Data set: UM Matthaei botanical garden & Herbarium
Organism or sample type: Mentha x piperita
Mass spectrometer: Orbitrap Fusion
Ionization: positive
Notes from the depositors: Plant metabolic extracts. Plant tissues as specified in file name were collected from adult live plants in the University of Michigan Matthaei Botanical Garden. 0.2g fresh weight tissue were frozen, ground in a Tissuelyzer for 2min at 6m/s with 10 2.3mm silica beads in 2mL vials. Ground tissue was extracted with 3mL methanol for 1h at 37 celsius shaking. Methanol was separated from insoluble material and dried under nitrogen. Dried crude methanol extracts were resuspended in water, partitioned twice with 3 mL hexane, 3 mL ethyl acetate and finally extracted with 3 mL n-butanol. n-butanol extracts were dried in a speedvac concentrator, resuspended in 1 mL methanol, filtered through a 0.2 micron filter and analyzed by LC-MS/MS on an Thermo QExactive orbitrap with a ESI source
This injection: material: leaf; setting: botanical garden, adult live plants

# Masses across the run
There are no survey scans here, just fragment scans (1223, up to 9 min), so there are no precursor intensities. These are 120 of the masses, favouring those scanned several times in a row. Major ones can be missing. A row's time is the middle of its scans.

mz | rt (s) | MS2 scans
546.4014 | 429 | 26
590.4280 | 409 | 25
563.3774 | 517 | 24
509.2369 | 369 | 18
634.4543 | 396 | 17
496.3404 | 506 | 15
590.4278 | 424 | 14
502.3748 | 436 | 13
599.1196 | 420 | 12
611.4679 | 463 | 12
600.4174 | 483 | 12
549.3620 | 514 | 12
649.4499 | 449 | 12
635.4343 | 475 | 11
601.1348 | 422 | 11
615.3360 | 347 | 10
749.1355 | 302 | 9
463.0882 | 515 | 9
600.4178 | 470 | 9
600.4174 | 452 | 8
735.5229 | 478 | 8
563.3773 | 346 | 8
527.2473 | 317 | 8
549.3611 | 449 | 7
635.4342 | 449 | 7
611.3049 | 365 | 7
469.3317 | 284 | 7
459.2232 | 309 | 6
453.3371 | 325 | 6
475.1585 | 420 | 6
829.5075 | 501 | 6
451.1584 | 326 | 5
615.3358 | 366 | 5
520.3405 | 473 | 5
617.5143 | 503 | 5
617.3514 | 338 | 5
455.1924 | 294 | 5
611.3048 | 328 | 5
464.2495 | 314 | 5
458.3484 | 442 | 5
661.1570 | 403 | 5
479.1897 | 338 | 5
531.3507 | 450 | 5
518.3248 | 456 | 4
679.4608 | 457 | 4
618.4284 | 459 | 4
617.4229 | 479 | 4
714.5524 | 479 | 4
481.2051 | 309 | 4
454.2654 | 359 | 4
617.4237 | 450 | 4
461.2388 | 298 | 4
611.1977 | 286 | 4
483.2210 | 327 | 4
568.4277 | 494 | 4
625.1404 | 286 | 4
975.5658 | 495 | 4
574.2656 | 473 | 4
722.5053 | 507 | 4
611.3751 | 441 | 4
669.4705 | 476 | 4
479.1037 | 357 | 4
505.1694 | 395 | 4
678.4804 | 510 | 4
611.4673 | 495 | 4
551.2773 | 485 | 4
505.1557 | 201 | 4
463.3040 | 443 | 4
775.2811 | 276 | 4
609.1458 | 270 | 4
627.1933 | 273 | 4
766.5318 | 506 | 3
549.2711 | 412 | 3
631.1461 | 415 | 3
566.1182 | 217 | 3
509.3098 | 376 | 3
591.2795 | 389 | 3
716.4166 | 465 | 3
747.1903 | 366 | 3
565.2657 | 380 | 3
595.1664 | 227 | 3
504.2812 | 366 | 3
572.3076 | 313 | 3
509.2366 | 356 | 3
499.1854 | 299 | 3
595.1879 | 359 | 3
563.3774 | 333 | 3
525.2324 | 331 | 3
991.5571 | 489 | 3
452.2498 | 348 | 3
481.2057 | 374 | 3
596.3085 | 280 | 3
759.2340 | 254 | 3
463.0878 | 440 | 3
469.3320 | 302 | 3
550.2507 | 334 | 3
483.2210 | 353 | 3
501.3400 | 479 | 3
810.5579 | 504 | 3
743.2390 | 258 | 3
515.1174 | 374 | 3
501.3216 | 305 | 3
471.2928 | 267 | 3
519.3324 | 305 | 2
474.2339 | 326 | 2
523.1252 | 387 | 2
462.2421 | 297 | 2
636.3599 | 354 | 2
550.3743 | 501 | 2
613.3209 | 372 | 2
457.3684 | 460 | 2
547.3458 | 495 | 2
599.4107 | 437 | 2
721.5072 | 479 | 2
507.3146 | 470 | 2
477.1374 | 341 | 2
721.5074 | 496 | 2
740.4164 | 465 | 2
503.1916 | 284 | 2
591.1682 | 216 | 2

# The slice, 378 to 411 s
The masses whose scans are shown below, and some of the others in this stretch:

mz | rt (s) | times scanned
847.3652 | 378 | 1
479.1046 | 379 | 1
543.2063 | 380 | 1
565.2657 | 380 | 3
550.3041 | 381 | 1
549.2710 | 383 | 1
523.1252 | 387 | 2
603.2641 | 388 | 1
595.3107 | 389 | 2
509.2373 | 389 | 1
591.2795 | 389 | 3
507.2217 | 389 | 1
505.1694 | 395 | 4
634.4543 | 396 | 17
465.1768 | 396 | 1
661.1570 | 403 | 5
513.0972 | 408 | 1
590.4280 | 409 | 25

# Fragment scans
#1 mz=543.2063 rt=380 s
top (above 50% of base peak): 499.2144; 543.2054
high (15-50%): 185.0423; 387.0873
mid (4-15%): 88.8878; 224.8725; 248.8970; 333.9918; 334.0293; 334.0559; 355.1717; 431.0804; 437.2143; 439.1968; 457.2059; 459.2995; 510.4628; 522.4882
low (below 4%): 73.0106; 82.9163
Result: Ion formula probably C25H35O13+. This scan alone may not settle the call.

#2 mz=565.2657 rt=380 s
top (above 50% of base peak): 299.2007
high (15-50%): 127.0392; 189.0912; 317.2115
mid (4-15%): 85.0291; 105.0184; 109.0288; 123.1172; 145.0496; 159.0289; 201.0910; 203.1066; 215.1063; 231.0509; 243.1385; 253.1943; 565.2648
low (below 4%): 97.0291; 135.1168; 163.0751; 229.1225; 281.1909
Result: Likely formula C29H40O11 ([M+H]+, ion C29H41O11+). Confidence 0.98. Likely class: Prenol lipids.
Assigned peaks: 85.0291: C4H5O2+; 105.0184: C3H5O4+; 109.0288: C6H5O2+; 123.1172: C9H15+; 127.0392: C6H7O3+; 145.0496: C6H9O4+; 159.0289: C6H7O5+; 189.0912: C12H13O2+; 201.0910: C13H13O2+; 203.1066: C13H15O2+; 215.1063: C14H15O2+; 231.0509: C9H11O7+; 243.1385: C16H19O2+; 253.1943: C19H25+; 299.2007: C20H27O2+; 317.2115: C20H29O3+; 565.2648: C29H41O11+ (precursor)

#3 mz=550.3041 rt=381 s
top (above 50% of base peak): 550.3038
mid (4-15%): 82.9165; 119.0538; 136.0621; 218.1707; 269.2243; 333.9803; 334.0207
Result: Ion formula probably C29H44NO9+. Another ion of the same compound would help confirm this.

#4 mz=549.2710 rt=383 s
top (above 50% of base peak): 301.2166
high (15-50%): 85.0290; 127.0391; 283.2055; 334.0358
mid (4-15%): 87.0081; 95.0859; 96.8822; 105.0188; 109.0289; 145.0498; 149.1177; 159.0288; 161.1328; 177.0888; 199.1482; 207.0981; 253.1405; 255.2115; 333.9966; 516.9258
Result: Ion formula probably C29H41O10+. Confidence 0.80.
Assigned peaks: 85.0290: C4H5O2+; 87.0081: C3H3O3+; 95.0859: C7H11+; 105.0188: C3H5O4+; 109.0289: C6H5O2+; 127.0391: C6H7O3+; 145.0498: C6H9O4+; 149.1177: C7H17O3+; 159.0288: C6H7O5+; 161.1328: C12H17+; 199.1482: C15H19+; 255.2115: C19H27+; 283.2055: C20H27O+; 301.2166: C20H29O2+

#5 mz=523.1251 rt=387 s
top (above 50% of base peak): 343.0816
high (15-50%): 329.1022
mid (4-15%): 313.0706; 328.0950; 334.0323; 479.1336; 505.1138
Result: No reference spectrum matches. Tentative formulas, best first: C27H23O11+ 0.75. Assuming C27H23O11+: assigned ions: 505.1138 C27H21O10+, 479.1336 C26H23O9+, 343.0816 C18H15O7+, 329.1022 C18H17O6+, 313.0706 C17H13O6+.

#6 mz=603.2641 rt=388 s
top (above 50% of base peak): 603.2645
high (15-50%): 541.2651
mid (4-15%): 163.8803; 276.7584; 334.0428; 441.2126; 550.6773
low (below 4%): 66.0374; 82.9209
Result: The ion is C28H43O14+. This scan alone may not settle the call.

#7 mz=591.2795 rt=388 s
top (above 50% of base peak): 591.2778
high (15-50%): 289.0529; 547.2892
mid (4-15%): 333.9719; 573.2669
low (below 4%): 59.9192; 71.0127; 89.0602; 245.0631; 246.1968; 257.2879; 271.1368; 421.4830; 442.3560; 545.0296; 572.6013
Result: The ion is C29H44NaO11+. This scan alone may not settle the call. Confidence 0.97.
Assigned peaks: 71.0127: C3H3O2+; 89.0602: C4H9O2+; 245.0631: C8H14NaO7+; 289.0529: C9H14NaO9+; 547.2892: C28H44NaO9+ (CO2 lost); 573.2669: C29H42NaO10+ (H2O lost); 591.2778: C29H44NaO11+ (precursor)

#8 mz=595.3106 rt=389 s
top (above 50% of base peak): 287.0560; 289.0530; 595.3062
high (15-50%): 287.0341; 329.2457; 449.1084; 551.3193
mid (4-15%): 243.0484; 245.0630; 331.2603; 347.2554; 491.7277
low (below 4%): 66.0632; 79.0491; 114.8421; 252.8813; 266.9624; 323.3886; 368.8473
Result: Likely formula C29H48O11 ([M+Na]+, ion C29H48NaO11+). Confidence 0.92. Likely class: Prenol lipids.
Assigned peaks: 243.0484: C8H12NaO7+; 245.0630: C8H14NaO7+; 287.0560: C15H11O6+; 289.0530: C9H14NaO9+; 329.2457: C20H34NaO2+; 331.2603: C20H36NaO2+; 347.2554: C20H36NaO3+; 551.3193: C28H48NaO9+ (CO2 lost); 595.3062: C29H48NaO11+ (precursor)

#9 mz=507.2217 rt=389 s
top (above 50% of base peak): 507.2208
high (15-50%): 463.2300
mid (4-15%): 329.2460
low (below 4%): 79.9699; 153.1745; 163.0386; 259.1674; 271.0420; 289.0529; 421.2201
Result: Likely formula C24H36O10 ([M+Na]+, ion C24H36NaO10+). Confidence 0.81. Likely class: Prenol lipids.
Assigned peaks: 163.0386: C9H7O3+; 259.1674: C15H24NaO2+; 271.0420: C9H12NaO8+; 289.0529: C9H14NaO9+; 329.2460: C20H34NaO2+ (C4H2O8 lost); 421.2201: C21H34NaO7+ (C3H2O3 lost); 463.2300: C23H36NaO8+ (CO2 lost); 507.2208: C24H36NaO10+ (precursor)

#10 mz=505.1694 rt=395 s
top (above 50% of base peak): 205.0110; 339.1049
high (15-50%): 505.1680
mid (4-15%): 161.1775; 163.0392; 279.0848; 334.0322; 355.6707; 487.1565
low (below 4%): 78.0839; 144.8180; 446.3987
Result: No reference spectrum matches. Tentative formulas, best first: C23H30NaO11+ 0.33; C24H26N4NaO7+ 0.17.

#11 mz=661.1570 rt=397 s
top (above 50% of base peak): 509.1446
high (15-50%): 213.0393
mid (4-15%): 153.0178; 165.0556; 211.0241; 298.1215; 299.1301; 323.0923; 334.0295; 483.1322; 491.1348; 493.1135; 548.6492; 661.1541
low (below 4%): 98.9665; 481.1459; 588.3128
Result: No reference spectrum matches. Tentative formulas, best first: C22H33N2O21+ 0.15.

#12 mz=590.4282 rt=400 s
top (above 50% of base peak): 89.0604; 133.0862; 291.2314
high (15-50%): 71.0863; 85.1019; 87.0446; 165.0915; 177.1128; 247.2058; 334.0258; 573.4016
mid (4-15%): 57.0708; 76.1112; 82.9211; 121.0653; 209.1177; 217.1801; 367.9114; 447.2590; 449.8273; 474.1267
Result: Tentatively CCCCCCCCCc1ccc(OCCOCCOCCOCCOCCOCCOCCOCCO)cc1 or a related isomer (C31H56O9, [M+NH4]+). Confidence 0.52. Likely class: Phenol ethers.
Assigned peaks: 57.0708: C4H9+; 71.0863: C5H11+; 85.1019: C6H13+; 87.0446: C4H7O2+; 121.0653: C8H9O+; 165.0915: C10H13O2+; 209.1177: C12H17O3+; 217.1801: C12H25O3+; 247.2058: C17H27O+; 291.2314: C19H31O2+; 447.2590: C22H39O9+ (C9H21N lost); 573.4016: C31H57O9+ (NH3 lost)
Ranked candidates for C31H56O9 [M+NH4]+: CCCCCCCCCc1ccc(OCCOCCOCCOCCOCCOCCOCCOCCO)cc1, p=0.42; CCCCCCC(C)(C)c1ccc(OCCOCCOCCOCCOCCOCCOCCOCCO)cc1, p=0.07; CCC(C)CCC(CC)c1ccc(OCCOCCOCCOCCOCCOCCOCCOCCO)cc1, p=0.03; something else, p=0.48

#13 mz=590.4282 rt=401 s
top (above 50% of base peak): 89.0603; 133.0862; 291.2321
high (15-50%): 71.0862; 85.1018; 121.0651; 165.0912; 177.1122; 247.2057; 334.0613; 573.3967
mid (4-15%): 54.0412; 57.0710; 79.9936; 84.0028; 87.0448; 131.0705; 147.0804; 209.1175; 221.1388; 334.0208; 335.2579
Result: Tentatively CCCCCCCCCc1ccc(OCCOCCOCCOCCOCCOCCOCCOCCO)cc1 or a related isomer (C31H56O9, [M+NH4]+). Confidence 0.52. Likely class: Phenol ethers.
Assigned peaks: 71.0862: C5H11+; 85.1018: C6H13+; 87.0448: C4H7O2+; 121.0651: C8H9O+; 131.0705: C6H11O3+; 147.0804: C10H11O+; 165.0912: C10H13O2+; 209.1175: C12H17O3+; 247.2057: C17H27O+; 291.2321: C19H31O2+
Ranked candidates for C31H56O9 [M+NH4]+: CCCCCCCCCc1ccc(OCCOCCOCCOCCOCCOCCOCCOCCO)cc1, p=0.30; CCCCCCC(C)(C)c1ccc(OCCOCCOCCOCCOCCOCCOCCOCCO)cc1, p=0.20; something else, p=0.50

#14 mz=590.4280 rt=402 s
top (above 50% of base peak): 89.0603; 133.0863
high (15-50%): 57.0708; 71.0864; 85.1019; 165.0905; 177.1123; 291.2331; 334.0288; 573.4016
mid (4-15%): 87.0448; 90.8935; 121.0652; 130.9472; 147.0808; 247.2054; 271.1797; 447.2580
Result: Tentatively CCCCCCCCCc1ccc(OCCOCCOCCOCCOCCOCCOCCOCCO)cc1 or a related isomer (C31H56O9, [M+NH4]+). Confidence 0.53. Likely class: Phenol ethers.
Assigned peaks: 57.0708: C4H9+; 71.0864: C5H11+; 85.1019: C6H13+; 87.0448: C4H7O2+; 121.0652: C8H9O+; 147.0808: C10H11O+; 165.0905: C10H13O2+; 247.2054: C17H27O+; 291.2331: C19H31O2+; 447.2580: C22H39O9+ (C9H21N lost); 573.4016: C31H57O9+ (NH3 lost)
Ranked candidates for C31H56O9 [M+NH4]+: CCCCCCCCCc1ccc(OCCOCCOCCOCCOCCOCCOCCOCCO)cc1, p=0.42; CCCCCCC(C)(C)c1ccc(OCCOCCOCCOCCOCCOCCOCCOCCO)cc1, p=0.07; CCC(C)CCC(CC)c1ccc(OCCOCCOCCOCCOCCOCCOCCOCCO)cc1, p=0.03; something else, p=0.48

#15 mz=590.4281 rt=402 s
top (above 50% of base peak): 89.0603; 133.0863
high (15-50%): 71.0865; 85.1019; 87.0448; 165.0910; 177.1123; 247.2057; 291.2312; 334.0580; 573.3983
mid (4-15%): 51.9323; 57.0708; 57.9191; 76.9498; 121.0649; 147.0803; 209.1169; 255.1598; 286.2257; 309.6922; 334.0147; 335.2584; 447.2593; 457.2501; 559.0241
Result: Tentatively CCCCCCCCCc1ccc(OCCOCCOCCOCCOCCOCCOCCOCCO)cc1 or a related isomer (C31H56O9, [M+NH4]+). Confidence 0.52. Likely class: Phenol ethers.
Assigned peaks: 57.0708: C4H9+; 71.0865: C5H11+; 85.1019: C6H13+; 87.0448: C4H7O2+; 121.0649: C8H9O+; 147.0803: C10H11O+; 165.0910: C10H13O2+; 209.1169: C12H17O3+; 247.2057: C17H27O+; 255.1598: C14H23O4+; 291.2312: C19H31O2+; 447.2593: C22H39O9+ (C9H21N lost); 573.3983: C31H57O9+ (NH3 lost)
Ranked candidates for C31H56O9 [M+NH4]+: CCCCCCCCCc1ccc(OCCOCCOCCOCCOCCOCCOCCOCCO)cc1, p=0.42; CCCCCCC(C)(C)c1ccc(OCCOCCOCCOCCOCCOCCOCCOCCO)cc1, p=0.07; CCC(C)CCC(CC)c1ccc(OCCOCCOCCOCCOCCOCCOCCOCCO)cc1, p=0.03; something else, p=0.48

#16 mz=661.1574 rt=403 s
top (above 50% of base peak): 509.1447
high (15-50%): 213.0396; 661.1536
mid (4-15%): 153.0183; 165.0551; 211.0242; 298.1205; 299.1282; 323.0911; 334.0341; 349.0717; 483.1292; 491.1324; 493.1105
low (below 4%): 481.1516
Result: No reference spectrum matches. Tentative formulas, best first: C34H29O14+ 0.18.

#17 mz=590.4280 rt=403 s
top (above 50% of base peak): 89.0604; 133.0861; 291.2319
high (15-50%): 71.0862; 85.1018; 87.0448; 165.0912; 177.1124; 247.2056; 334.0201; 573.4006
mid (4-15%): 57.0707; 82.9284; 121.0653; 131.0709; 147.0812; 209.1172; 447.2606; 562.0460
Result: Tentatively CCCCCCCCCc1ccc(OCCOCCOCCOCCOCCOCCOCCOCCO)cc1 or a related isomer (C31H56O9, [M+NH4]+). Confidence 0.53. Likely class: Phenol ethers.
Assigned peaks: 57.0707: C4H9+; 71.0862: C5H11+; 85.1018: C6H13+; 87.0448: C4H7O2+; 121.0653: C8H9O+; 131.0709: C6H11O3+; 147.0812: C10H11O+; 165.0912: C10H13O2+; 209.1172: C12H17O3+; 247.2056: C17H27O+; 291.2319: C19H31O2+; 447.2606: C22H39O9+ (C9H21N lost); 573.4006: C31H57O9+ (NH3 lost)
Ranked candidates for C31H56O9 [M+NH4]+: CCCCCCCCCc1ccc(OCCOCCOCCOCCOCCOCCOCCOCCO)cc1, p=0.42; CCCCCCC(C)(C)c1ccc(OCCOCCOCCOCCOCCOCCOCCOCCO)cc1, p=0.07; CCC(C)CCC(CC)c1ccc(OCCOCCOCCOCCOCCOCCOCCOCCO)cc1, p=0.03; something else, p=0.48

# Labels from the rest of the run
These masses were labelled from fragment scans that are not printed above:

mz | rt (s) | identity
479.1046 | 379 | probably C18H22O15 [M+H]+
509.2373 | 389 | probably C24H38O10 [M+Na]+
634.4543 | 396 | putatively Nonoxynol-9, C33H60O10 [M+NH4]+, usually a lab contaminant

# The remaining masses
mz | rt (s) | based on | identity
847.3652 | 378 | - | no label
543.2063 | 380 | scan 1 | tentatively C25H35O13+
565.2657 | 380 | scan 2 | probably C29H40O11 [M+H]+
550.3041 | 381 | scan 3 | tentatively C29H44NO9+
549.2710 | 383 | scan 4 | tentatively C29H41O10+
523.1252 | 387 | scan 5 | no label
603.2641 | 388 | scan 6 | probably C28H43O14+
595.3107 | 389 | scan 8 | probably C29H48O11 [M+Na]+
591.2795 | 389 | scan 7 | probably C29H44NaO11+
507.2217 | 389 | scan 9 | probably C24H36O10 [M+Na]+
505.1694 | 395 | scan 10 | no label
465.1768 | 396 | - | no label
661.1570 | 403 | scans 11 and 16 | no label
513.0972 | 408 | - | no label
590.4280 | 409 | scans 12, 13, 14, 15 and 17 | tentatively CCCCCCCCCc1ccc(OCCOCCOCCOCCOCCOCCOCCOCCO)cc1 or an isomer, C31H56O9 [M+NH4]+, usually a lab contaminant